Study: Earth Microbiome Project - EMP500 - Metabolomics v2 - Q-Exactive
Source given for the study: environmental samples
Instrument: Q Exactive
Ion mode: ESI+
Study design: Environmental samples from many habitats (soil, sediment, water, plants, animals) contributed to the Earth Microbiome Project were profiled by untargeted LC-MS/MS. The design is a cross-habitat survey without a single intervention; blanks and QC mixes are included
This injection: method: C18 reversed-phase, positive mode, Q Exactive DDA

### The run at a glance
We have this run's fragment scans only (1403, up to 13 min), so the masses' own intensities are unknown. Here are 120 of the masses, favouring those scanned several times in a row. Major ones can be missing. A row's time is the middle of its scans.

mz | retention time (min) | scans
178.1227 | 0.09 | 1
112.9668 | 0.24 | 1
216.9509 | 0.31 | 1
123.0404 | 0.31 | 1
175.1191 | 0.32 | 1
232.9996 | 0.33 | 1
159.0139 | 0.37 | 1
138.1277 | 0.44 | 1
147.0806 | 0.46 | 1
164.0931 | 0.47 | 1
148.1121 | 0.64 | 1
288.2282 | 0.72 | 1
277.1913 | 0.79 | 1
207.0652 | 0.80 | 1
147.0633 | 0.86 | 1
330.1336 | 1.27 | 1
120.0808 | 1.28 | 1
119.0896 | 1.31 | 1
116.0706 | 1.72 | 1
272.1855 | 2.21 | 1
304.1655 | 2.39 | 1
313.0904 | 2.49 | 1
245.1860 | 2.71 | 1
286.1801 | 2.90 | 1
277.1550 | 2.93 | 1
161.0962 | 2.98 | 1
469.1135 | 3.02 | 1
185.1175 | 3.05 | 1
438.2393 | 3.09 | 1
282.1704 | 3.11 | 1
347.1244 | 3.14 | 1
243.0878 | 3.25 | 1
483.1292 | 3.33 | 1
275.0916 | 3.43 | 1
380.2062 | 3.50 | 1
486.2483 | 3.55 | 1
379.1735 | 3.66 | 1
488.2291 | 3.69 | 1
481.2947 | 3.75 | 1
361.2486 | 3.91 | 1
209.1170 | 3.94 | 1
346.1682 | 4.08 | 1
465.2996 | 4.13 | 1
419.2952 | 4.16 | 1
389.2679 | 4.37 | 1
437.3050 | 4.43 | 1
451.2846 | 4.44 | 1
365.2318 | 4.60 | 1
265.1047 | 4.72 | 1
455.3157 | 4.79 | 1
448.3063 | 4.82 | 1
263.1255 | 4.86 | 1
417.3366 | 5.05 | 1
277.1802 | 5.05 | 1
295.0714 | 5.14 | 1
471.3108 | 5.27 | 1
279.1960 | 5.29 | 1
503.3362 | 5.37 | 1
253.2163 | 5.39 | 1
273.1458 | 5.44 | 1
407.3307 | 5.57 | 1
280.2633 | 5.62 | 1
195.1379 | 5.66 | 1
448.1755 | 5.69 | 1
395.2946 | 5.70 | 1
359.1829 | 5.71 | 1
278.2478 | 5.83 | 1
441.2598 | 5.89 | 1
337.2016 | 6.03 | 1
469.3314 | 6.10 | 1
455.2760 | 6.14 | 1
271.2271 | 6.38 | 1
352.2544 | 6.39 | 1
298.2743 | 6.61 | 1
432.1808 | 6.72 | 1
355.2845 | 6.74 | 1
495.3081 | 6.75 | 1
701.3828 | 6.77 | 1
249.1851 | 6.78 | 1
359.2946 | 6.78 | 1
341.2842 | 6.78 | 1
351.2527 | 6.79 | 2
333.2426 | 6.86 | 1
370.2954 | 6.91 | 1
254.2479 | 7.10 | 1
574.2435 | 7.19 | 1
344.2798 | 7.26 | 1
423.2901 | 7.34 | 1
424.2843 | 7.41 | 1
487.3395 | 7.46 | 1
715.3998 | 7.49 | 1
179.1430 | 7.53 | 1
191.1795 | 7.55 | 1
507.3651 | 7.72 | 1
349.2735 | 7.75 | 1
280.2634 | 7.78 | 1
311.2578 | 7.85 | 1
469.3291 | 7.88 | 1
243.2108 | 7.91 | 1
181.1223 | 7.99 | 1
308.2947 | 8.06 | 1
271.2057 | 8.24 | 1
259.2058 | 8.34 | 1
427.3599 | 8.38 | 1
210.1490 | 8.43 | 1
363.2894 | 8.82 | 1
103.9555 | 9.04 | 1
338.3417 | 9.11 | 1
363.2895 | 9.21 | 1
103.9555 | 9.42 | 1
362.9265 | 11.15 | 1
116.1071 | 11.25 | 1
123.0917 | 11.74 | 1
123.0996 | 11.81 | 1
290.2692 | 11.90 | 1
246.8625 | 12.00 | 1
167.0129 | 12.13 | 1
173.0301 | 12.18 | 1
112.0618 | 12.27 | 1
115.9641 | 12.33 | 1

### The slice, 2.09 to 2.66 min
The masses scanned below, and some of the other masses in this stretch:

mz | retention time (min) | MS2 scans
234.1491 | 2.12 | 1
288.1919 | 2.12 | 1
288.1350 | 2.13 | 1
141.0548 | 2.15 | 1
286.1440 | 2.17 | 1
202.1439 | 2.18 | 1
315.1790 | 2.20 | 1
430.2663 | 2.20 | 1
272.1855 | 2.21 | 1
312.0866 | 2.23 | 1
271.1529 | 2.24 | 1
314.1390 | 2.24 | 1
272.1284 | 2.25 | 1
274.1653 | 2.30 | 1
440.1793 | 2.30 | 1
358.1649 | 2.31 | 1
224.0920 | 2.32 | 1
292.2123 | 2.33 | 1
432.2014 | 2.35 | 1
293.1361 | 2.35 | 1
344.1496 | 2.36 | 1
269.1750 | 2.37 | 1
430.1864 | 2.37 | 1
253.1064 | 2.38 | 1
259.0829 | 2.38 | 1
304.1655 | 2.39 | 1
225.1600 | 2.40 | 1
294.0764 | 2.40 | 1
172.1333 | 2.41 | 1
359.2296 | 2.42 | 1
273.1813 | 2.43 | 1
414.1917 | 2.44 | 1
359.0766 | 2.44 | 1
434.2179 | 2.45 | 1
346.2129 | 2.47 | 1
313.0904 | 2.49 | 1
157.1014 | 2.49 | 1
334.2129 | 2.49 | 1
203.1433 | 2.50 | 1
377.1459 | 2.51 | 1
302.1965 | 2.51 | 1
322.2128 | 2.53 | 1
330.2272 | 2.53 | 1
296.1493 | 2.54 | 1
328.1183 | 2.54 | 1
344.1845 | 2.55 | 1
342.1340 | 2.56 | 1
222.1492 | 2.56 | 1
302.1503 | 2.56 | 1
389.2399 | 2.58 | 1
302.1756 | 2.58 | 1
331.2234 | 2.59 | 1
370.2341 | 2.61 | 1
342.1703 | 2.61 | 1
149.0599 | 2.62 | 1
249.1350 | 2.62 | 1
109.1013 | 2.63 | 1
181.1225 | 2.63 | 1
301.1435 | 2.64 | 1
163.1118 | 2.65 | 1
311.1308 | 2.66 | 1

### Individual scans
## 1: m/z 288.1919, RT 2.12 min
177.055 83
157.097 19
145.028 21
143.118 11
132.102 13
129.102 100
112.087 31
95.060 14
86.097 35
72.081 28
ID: Likely formula C13H25N3O4 ([M+H]+, ion C13H26N3O4+). A better scan would help confirm this. (p = 0.89).
Possible structures for C13H25N3O4 [M+H]+ (probability): Val-Gly-Ile, CCC(C)C(NC(=O)CNC(=O)C(N)C(C)C)C(=O)O (11%); Val-Gly-Leu, CC(C)CC(NC(=O)CNC(=O)C(N)C(C)C)C(=O)O (9%); Gly-Val-Leu, CC(C)CC(NC(=O)C(NC(=O)CN)C(C)C)C(=O)O (3%); other (77%)
Assigned peaks: 72.081 C4H10N+; 86.097 C5H12N+; 95.060 C5H7N2+; 112.087 C5H10N3+; 129.102 C6H13N2O+; 132.102 C6H14NO2+; 143.118 C7H15N2O+; 145.028 C9H5O2+; 157.097 C7H13N2O2+

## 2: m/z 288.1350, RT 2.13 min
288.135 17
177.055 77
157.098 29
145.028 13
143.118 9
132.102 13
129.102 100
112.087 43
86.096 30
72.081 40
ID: Ion formula probably C15H18N3O3+. (p = 0.51).
Assigned peaks: 72.081 C4H10N+; 86.096 C5H12N+; 112.087 C5H10N3+; 129.102 C6H13N2O+; 145.028 C9H5O2+; 157.098 C7H13N2O2+; 177.055 C10H9O3+; 288.135 precursor

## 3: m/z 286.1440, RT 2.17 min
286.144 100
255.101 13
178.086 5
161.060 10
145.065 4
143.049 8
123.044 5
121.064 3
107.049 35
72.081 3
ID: Likely formula C17H19NO3 ([M+H]+, ion C17H20NO3+). (p = 0.98).
Possible structures for C17H19NO3 [M+H]+ (probability): CN1CCc2cc(O)c(O)cc2C1Cc1ccc(O)cc1 (41%); other (59%)
Assigned peaks: 72.081 C4H10N+; 107.049 C7H7O+; 121.064 C8H9O+; 123.044 C7H7O2+; 143.049 C10H7O+; 145.065 C10H9O+; 161.060 C10H9O2+; 178.086 C10H12NO2+; 255.101 C16H15O3+; 286.144 precursor

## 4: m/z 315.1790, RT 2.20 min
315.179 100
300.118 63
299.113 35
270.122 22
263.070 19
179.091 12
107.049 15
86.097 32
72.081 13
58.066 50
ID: Neutral losses: C2H7N to 270.122. Low-mass fragments fit 107.049 C7H7O+, 86.097 C5H12N+, 72.081 C4H10N+, 58.066 C3H8N+. Commonly read as 86.097 (leucine or isoleucine immonium), though other structures fit.

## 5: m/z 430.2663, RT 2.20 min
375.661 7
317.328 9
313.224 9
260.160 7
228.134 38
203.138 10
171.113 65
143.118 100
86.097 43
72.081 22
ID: Likely formula C19H35N5O6 ([M+H]+, ion C19H36N5O6+). (p = 0.96). Likely class: Polypeptides.
Assigned peaks: 72.081 C4H10N+; 86.097 C5H12N+; 143.118 C7H15N2O+; 171.113 C8H15N2O2+; 203.138 C9H19N2O3+; 228.134 C10H18N3O3+; 260.160 C11H22N3O4+; 313.224 C15H29N4O3+

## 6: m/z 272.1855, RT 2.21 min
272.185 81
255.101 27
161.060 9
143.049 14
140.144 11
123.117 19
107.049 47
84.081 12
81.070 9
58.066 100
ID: Likely formula C14H25NO4 ([M+H]+, ion C14H26NO4+). (p = 0.89). Likely class: Fatty Acyls.
Possible structures for C14H25NO4 [M+H]+ (probability): COC(=O)CCC(=O)OC1CC(C)(C)NC(C)(C)C1 (25%); CC1(C)CC(OC(=O)CCCC(=O)O)CC(C)(C)N1 (23%); CC(CC(=O)OC1CC(C)(C)NC(C)(C)C1)C(=O)O (4%); other (48%)
Assigned peaks: 58.066 C3H8N+; 81.070 C6H9+; 84.081 C5H10N+; 107.049 C7H7O+; 123.117 C9H15+; 140.144 C9H18N+; 143.049 C10H7O+; 272.185 precursor

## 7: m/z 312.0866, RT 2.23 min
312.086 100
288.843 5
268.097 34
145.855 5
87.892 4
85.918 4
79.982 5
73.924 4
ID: Ion formula C17H14NO5+; adduct and structure open. A better scan would help confirm this. (p = 0.96).
Assigned peaks: 268.097 C16H14NO3+; 312.086 precursor

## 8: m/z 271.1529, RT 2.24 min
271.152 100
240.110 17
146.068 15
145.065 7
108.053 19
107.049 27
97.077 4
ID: Neutral losses: CH5N to 240.110. Low-mass fragments fit 107.049 C7H7O+. Formula candidates: C8H24N4O4P+, score 0.39.

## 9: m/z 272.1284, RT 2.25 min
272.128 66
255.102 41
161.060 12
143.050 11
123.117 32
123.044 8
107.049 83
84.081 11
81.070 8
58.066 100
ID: Ion formula C16H18NO3+; adduct and structure open. (p = 1.00). Likely class: Isoquinolines and derivatives.
Assigned peaks: 58.066 C3H8N+; 81.070 C6H9+; 84.081 C5H10N+; 107.049 C7H7O+; 123.044 C7H7O2+; 143.050 C10H7O+; 161.060 C10H9O2+; 255.102 C16H15O3+; 272.128 precursor

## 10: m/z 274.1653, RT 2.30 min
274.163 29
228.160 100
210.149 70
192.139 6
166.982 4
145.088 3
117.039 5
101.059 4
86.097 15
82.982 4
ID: Likely formula C13H23NO5 ([M+H]+, ion C13H24NO5+). (p = 0.97). Likely class: Carboxylic acids and derivatives.
Assigned peaks: 86.097 C5H12N+; 192.139 C12H18NO+; 210.149 C12H20NO2+; 228.160 C12H22NO3+; 274.163 precursor

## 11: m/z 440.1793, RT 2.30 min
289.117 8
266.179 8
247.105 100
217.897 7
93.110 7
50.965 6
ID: Ion formula probably C21H27N3NaO6+. (p = 0.62).
Assigned peaks: 247.105 C11H16N2NaO3+

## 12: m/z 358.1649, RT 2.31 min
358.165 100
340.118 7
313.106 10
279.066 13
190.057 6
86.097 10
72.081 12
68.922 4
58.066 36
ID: Ion formula C20H24NO5+; adduct and structure open. (p = 0.90).
Assigned peaks: 58.066 C3H8N+; 72.081 C4H10N+; 86.097 C5H12N+; 313.106 C18H17O5+; 358.165 precursor

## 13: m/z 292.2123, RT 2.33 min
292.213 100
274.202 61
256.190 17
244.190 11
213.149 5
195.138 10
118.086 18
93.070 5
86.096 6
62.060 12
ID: Ion formula C14H30NO5+; adduct and structure open. (p = 0.98).
Assigned peaks: 62.060 C2H8NO+; 86.096 C5H12N+; 93.070 C7H9+; 118.086 C5H12NO2+; 195.138 C12H19O2+; 213.149 C12H21O3+; 244.190 C13H26NO3+; 256.190 C14H26NO3+; 274.202 C14H28NO4+; 292.213 precursor

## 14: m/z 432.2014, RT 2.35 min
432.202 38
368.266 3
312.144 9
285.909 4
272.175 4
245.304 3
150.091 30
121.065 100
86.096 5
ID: Ion formula probably C23H30NO7+. (p = 0.65).
Assigned peaks: 86.096 C5H12N+; 121.065 C8H9O+; 150.091 C9H12NO+; 312.144 C15H22NO6+; 432.202 precursor

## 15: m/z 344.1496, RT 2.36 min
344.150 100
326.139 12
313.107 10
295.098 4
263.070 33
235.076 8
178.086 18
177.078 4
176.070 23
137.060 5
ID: Ion formula C19H22NO5+; adduct and structure open. (p = 1.00).
Assigned peaks: 137.060 C8H9O2+; 176.070 C10H10NO2+; 177.078 C10H11NO2+•; 178.086 C10H12NO2+; 235.076 C16H11O2+; 263.070 C17H11O3+; 313.107 C18H17O5+; 326.139 C19H20NO4+; 344.150 precursor

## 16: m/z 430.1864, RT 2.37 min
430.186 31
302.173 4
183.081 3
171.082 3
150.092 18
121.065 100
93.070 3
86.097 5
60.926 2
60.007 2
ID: Best formula C23H27NO7 as [M+H]+; not identified further.
Assigned peaks: 86.097 C5H12N+; 121.065 C8H9O+; 150.092 C9H12NO+; 430.186 precursor

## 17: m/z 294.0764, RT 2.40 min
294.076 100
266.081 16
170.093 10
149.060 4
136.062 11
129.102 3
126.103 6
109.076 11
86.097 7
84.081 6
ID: Ion formula probably C17H12NO4+. Another ion of the same compound would help confirm this.

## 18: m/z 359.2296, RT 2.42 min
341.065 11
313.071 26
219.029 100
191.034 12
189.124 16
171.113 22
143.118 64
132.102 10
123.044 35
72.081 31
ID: Likely formula C16H30N4O5 ([M+H]+, ion C16H31N4O5+). A better scan would help confirm this. (p = 0.91).
Possible structures for C16H30N4O5 [M+H]+ (probability): Gln-Val-Leu, CC(C)CC(NC(=O)C(NC(=O)C(N)CCC(N)=O)C(C)C)C(=O)O (15%); other (85%)
Assigned peaks: 72.081 C4H10N+; 123.044 C7H7O2+; 132.102 C6H14NO2+; 143.118 C7H15N2O+; 171.113 C8H15N2O2+; 189.124 C8H17N2O3+; 191.034 C10H7O4+

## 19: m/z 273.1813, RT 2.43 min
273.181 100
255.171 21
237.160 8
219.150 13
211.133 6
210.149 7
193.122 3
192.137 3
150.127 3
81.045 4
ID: Likely formula C13H24N2O4 ([M+H]+, ion C13H25N2O4+). (p = 0.88).
Assigned peaks: 81.045 C4H5N2+; 150.127 C10H16N+; 192.137 C12H18NO+; 193.122 C12H17O2+; 210.149 C12H20NO2+; 211.133 C12H19O3+; 219.150 C13H19N2O+; 237.160 C13H21N2O2+; 255.171 C13H23N2O3+; 273.181 precursor

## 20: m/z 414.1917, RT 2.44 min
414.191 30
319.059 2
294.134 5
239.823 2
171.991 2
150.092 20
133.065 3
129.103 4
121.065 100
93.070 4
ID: Ion formula probably C23H28NO6+. (p = 0.73).
Assigned peaks: 121.065 C8H9O+; 150.092 C9H12NO+; 294.134 C15H20NO5+; 414.191 precursor

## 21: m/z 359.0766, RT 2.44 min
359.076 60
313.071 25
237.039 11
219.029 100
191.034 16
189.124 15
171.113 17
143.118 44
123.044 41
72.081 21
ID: Ion formula probably C18H15O8+. (p = 0.56).
Possible structures for C18H14O8 [M+H]+ (probability): O=c1oc2cc(O)c3c(c2cc1O)OC(c1ccc(O)c(O)c1)C(O)C3 (6%); O=c1ccc2c(O)cc3c(c2o1)C(O)C(O)C(c1ccc(O)c(O)c1)O3 (in silico) (4%); other (90%)
Assigned peaks: 123.044 C7H7O2+; 191.034 C10H7O4+; 219.029 C11H7O5+; 237.039 C11H9O6+; 313.071 C17H13O6+; 359.076 precursor

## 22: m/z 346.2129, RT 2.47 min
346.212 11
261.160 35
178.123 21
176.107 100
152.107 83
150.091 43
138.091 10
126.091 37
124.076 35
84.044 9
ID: Ion formula probably C19H28N3O3+. (p = 0.60).
Assigned peaks: 84.044 C4H6NO+; 124.076 C7H10NO+; 126.091 C7H12NO+; 138.091 C8H12NO+; 150.091 C9H12NO+; 152.107 C9H14NO+; 176.107 C11H14NO+; 178.123 C11H16NO+; 261.160 C15H21N2O2+; 346.212 precursor

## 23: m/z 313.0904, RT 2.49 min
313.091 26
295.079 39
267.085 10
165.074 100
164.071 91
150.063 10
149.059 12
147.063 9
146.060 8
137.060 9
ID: Neutral losses: H2O to 295.079, CH2O2 to 267.085. Low-mass fragments fit 146.060 C9H8NO+, 137.060 C8H9O2+.

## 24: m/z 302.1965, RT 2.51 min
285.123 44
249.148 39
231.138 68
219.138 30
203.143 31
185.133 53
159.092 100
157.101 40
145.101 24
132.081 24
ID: Ion formula C15H28NO5+; adduct and structure open. (p = 0.98).
Assigned peaks: 157.101 C12H13+; 185.133 C14H17+; 203.143 C14H19O+; 219.138 C14H19O2+; 231.138 C15H19O2+; 249.148 C15H21O3+

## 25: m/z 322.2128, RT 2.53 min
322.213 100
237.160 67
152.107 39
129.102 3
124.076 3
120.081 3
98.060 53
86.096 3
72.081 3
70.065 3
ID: Likely formula C17H27N3O3 ([M+H]+, ion C17H28N3O3+). (p = 0.72).
Assigned peaks: 70.065 C4H8N+; 72.081 C4H10N+; 86.096 C5H12N+; 98.060 C5H8NO+; 120.081 C8H10N+; 124.076 C7H10NO+; 129.102 C6H13N2O+; 152.107 C9H14NO+; 237.160 C13H21N2O2+; 322.213 precursor

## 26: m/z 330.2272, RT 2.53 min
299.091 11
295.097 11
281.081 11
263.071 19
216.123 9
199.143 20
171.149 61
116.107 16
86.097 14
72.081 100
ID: Ion formula C17H32NO5+; adduct and structure open. A better scan would help confirm this.

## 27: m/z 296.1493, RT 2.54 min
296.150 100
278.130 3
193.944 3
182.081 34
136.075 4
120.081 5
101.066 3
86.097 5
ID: Likely formula C15H21NO5 ([M+H]+, ion C15H22NO5+). (p = 0.74).
Possible structures for C15H21NO5 [M+H]+ (probability): COCC(C)CC(=O)NC(Cc1ccc(O)cc1)C(=O)O (16%); CCC(C)(OC)C(=O)NC(Cc1ccc(O)cc1)C(=O)O (12%); 2-(2-ethoxybutanoylamino)-3-(4-hydroxyphenyl)propanoic acid, CCOC(CC)C(=O)NC(Cc1ccc(O)cc1)C(=O)O (8%); other (64%)
Assigned peaks: 86.097 C5H12N+; 120.081 C8H10N+; 136.075 C8H10NO+; 182.081 C9H12NO3+; 296.150 precursor

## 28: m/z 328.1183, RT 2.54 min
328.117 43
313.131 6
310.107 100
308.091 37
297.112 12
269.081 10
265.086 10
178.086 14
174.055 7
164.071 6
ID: Ion formula C18H18NO5+; adduct and structure open. (p = 0.94).
Assigned peaks: 164.071 C9H10NO2+; 174.055 C10H8NO2+; 178.086 C10H12NO2+; 265.086 C17H13O3+; 269.081 C16H13O4+; 310.107 C18H16NO4+; 328.117 precursor

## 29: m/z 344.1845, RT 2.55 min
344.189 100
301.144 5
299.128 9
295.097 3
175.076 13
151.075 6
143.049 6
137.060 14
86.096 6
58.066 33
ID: Neutral losses: C2H7N to 299.128. Low-mass fragments fit 137.060 C8H9O2+, 86.096 C5H12N+. Commonly read as 86.096 (leucine or isoleucine immonium), though other structures fit.

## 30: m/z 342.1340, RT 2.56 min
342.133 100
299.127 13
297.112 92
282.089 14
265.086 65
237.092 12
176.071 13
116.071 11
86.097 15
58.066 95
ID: Ion formula C19H20NO5+; adduct and structure open. A better scan would help confirm this. (p = 0.93).
Assigned peaks: 58.066 C3H8N+; 86.097 C5H12N+; 116.071 C5H10NO2+; 176.071 C10H10NO2+; 237.092 C16H13O2+; 265.086 C17H13O3+; 282.089 C17H14O4+•; 297.112 C18H17O4+; 299.127 C18H19O4+; 342.133 precursor

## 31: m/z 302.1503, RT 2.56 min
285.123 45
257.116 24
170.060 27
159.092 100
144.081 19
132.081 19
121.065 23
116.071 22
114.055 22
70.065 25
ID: Likely trp-pro, NC(Cc1c[nH]c2ccccc12)C(=O)N1CCCC1C(=O)O or a close isomer (C16H19N3O3, [M+H]+). (p = 0.90). Likely class: Carboxylic acids and derivatives.
Assigned peaks: 70.065 C4H8N+; 114.055 C5H8NO2+; 116.071 C5H10NO2+; 121.065 C8H9O+; 132.081 C9H10N+; 144.081 C10H10N+; 159.092 C10H11N2+; 170.060 C11H8NO+; 257.116 C14H15N3O2+•; 285.123 C16H17N2O3+

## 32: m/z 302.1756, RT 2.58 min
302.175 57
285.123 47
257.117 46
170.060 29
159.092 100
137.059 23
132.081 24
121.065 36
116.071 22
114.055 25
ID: Neutral losses: C2H7N to 257.117. Low-mass fragments fit 132.081 C9H10N+, 121.065 C8H9O+, 116.071 C5H10NO2+, 114.055 C5H8NO2+.

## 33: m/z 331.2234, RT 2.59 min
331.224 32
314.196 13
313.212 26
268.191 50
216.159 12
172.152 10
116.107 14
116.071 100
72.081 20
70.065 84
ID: Likely formula C16H30N2O5 ([M+H]+, ion C16H31N2O5+). (p = 0.79). Likely class: Carboxylic acids and derivatives.
Possible structures for C16H30N2O5 [M+H]+ (probability): NC(CCCNC(=O)CCCCCCCCCC(=O)O)C(=O)O (in silico) (12%); other (88%)
Assigned peaks: 70.065 C4H8N+; 72.081 C4H10N+; 116.071 C5H10NO2+; 116.107 C6H14NO+; 216.159 C11H22NO3+; 268.191 C15H26NO3+; 313.212 C16H29N2O4+; 314.196 C16H28NO5+; 331.224 precursor

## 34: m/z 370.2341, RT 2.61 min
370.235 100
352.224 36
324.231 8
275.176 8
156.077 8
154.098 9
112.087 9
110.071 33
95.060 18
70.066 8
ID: Ion formula probably C18H32N3O5+. (p = 0.88).
Assigned peaks: 70.066 C4H8N+; 95.060 C5H7N2+; 110.071 C5H8N3+; 112.087 C5H10N3+; 154.098 C7H12N3O+; 156.077 C6H10N3O2+; 275.176 C16H23N2O2+; 352.224 C18H30N3O4+; 370.235 precursor

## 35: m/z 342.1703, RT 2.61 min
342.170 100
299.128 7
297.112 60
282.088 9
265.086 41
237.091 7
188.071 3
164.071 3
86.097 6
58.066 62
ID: Ion formula C20H24NO4+; adduct and structure open. (p = 1.00).
Assigned peaks: 58.066 C3H8N+; 86.097 C5H12N+; 164.071 C9H10NO2+; 188.071 C11H10NO2+; 237.091 C16H13O2+; 265.086 C17H13O3+; 282.088 C17H14O4+•; 297.112 C18H17O4+; 299.128 C18H19O4+; 342.170 precursor

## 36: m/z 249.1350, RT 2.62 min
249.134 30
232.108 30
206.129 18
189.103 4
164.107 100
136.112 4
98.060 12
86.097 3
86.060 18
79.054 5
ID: Formula C12H16N4O2 ([M+H]+), rings plus double bonds: 7. No structure assigned.
Assigned peaks: 79.054 C6H7+; 86.060 C4H8NO+; 98.060 C5H8NO+; 136.112 C9H14N+; 164.107 C10H14NO+; 189.103 C11H13N2O+; 206.129 C11H16N3O+; 232.108 C12H14N3O2+; 249.134 precursor

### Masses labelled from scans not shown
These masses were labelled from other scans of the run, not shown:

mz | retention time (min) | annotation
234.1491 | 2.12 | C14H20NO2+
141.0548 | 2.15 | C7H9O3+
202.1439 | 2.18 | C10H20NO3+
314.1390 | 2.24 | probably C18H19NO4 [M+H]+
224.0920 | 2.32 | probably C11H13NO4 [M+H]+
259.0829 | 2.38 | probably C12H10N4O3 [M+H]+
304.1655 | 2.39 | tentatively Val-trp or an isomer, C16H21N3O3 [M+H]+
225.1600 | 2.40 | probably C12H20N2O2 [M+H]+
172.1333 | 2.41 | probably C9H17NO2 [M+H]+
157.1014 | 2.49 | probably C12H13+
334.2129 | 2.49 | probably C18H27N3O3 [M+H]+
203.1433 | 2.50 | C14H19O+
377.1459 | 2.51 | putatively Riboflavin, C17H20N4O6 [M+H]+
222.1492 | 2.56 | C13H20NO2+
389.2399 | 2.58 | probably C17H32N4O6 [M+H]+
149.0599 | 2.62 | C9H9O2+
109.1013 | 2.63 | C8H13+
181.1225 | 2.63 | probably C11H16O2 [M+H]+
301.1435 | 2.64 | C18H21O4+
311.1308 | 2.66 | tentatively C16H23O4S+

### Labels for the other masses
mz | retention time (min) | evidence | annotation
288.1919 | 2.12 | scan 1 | probably C13H25N3O4 [M+H]+
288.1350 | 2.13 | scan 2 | tentatively C15H18N3O3+
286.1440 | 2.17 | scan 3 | probably C17H19NO3 [M+H]+
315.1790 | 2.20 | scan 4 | unknown
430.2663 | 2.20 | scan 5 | probably C19H35N5O6 [M+H]+
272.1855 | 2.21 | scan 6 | probably C14H25NO4 [M+H]+
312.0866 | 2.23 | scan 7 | probably C17H14NO5+
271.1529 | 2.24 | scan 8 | unknown
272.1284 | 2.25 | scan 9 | C16H18NO3+
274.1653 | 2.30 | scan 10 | probably C13H23NO5 [M+H]+
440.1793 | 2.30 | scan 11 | tentatively C21H27N3NaO6+
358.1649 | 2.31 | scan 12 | C20H24NO5+
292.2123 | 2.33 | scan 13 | C14H30NO5+
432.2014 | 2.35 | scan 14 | tentatively C23H30NO7+
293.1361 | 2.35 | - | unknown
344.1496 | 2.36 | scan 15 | C19H22NO5+
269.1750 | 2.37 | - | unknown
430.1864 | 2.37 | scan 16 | probably C23H27NO7 [M+H]+
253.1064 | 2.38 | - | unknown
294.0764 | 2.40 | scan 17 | tentatively C17H12NO4+
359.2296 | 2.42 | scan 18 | probably C16H30N4O5 [M+H]+
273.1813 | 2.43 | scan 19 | probably C13H24N2O4 [M+H]+
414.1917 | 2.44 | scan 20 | tentatively C23H28NO6+
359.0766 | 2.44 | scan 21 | tentatively C18H15O8+
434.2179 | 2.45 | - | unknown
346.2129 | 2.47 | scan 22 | tentatively C19H28N3O3+
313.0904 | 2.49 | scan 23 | unknown
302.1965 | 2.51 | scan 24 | C15H28NO5+
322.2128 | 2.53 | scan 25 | probably C17H27N3O3 [M+H]+
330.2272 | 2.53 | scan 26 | probably C17H32NO5+
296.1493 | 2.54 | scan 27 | probably C15H21NO5 [M+H]+
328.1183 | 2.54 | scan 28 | C18H18NO5+
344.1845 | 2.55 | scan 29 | unknown
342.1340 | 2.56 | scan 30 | probably C19H20NO5+
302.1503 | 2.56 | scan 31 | likely trp-pro or an isomer, C16H19N3O3 [M+H]+
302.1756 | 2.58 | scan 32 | unknown
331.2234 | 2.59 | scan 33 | probably C16H30N2O5 [M+H]+
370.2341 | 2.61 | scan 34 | tentatively C18H32N3O5+
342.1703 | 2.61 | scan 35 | C20H24NO4+
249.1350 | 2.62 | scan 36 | probably C12H16N4O2 [M+H]+
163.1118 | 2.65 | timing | probably [M+H-H2O]+ of the molecule that gives 181.1225 (C11H16O2)

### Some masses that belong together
- At 2.63 min, 2 masses probably come from one molecule, C11H16O2: 181.1225 [M+H]+ and 163.1118 [M+H-H2O]+.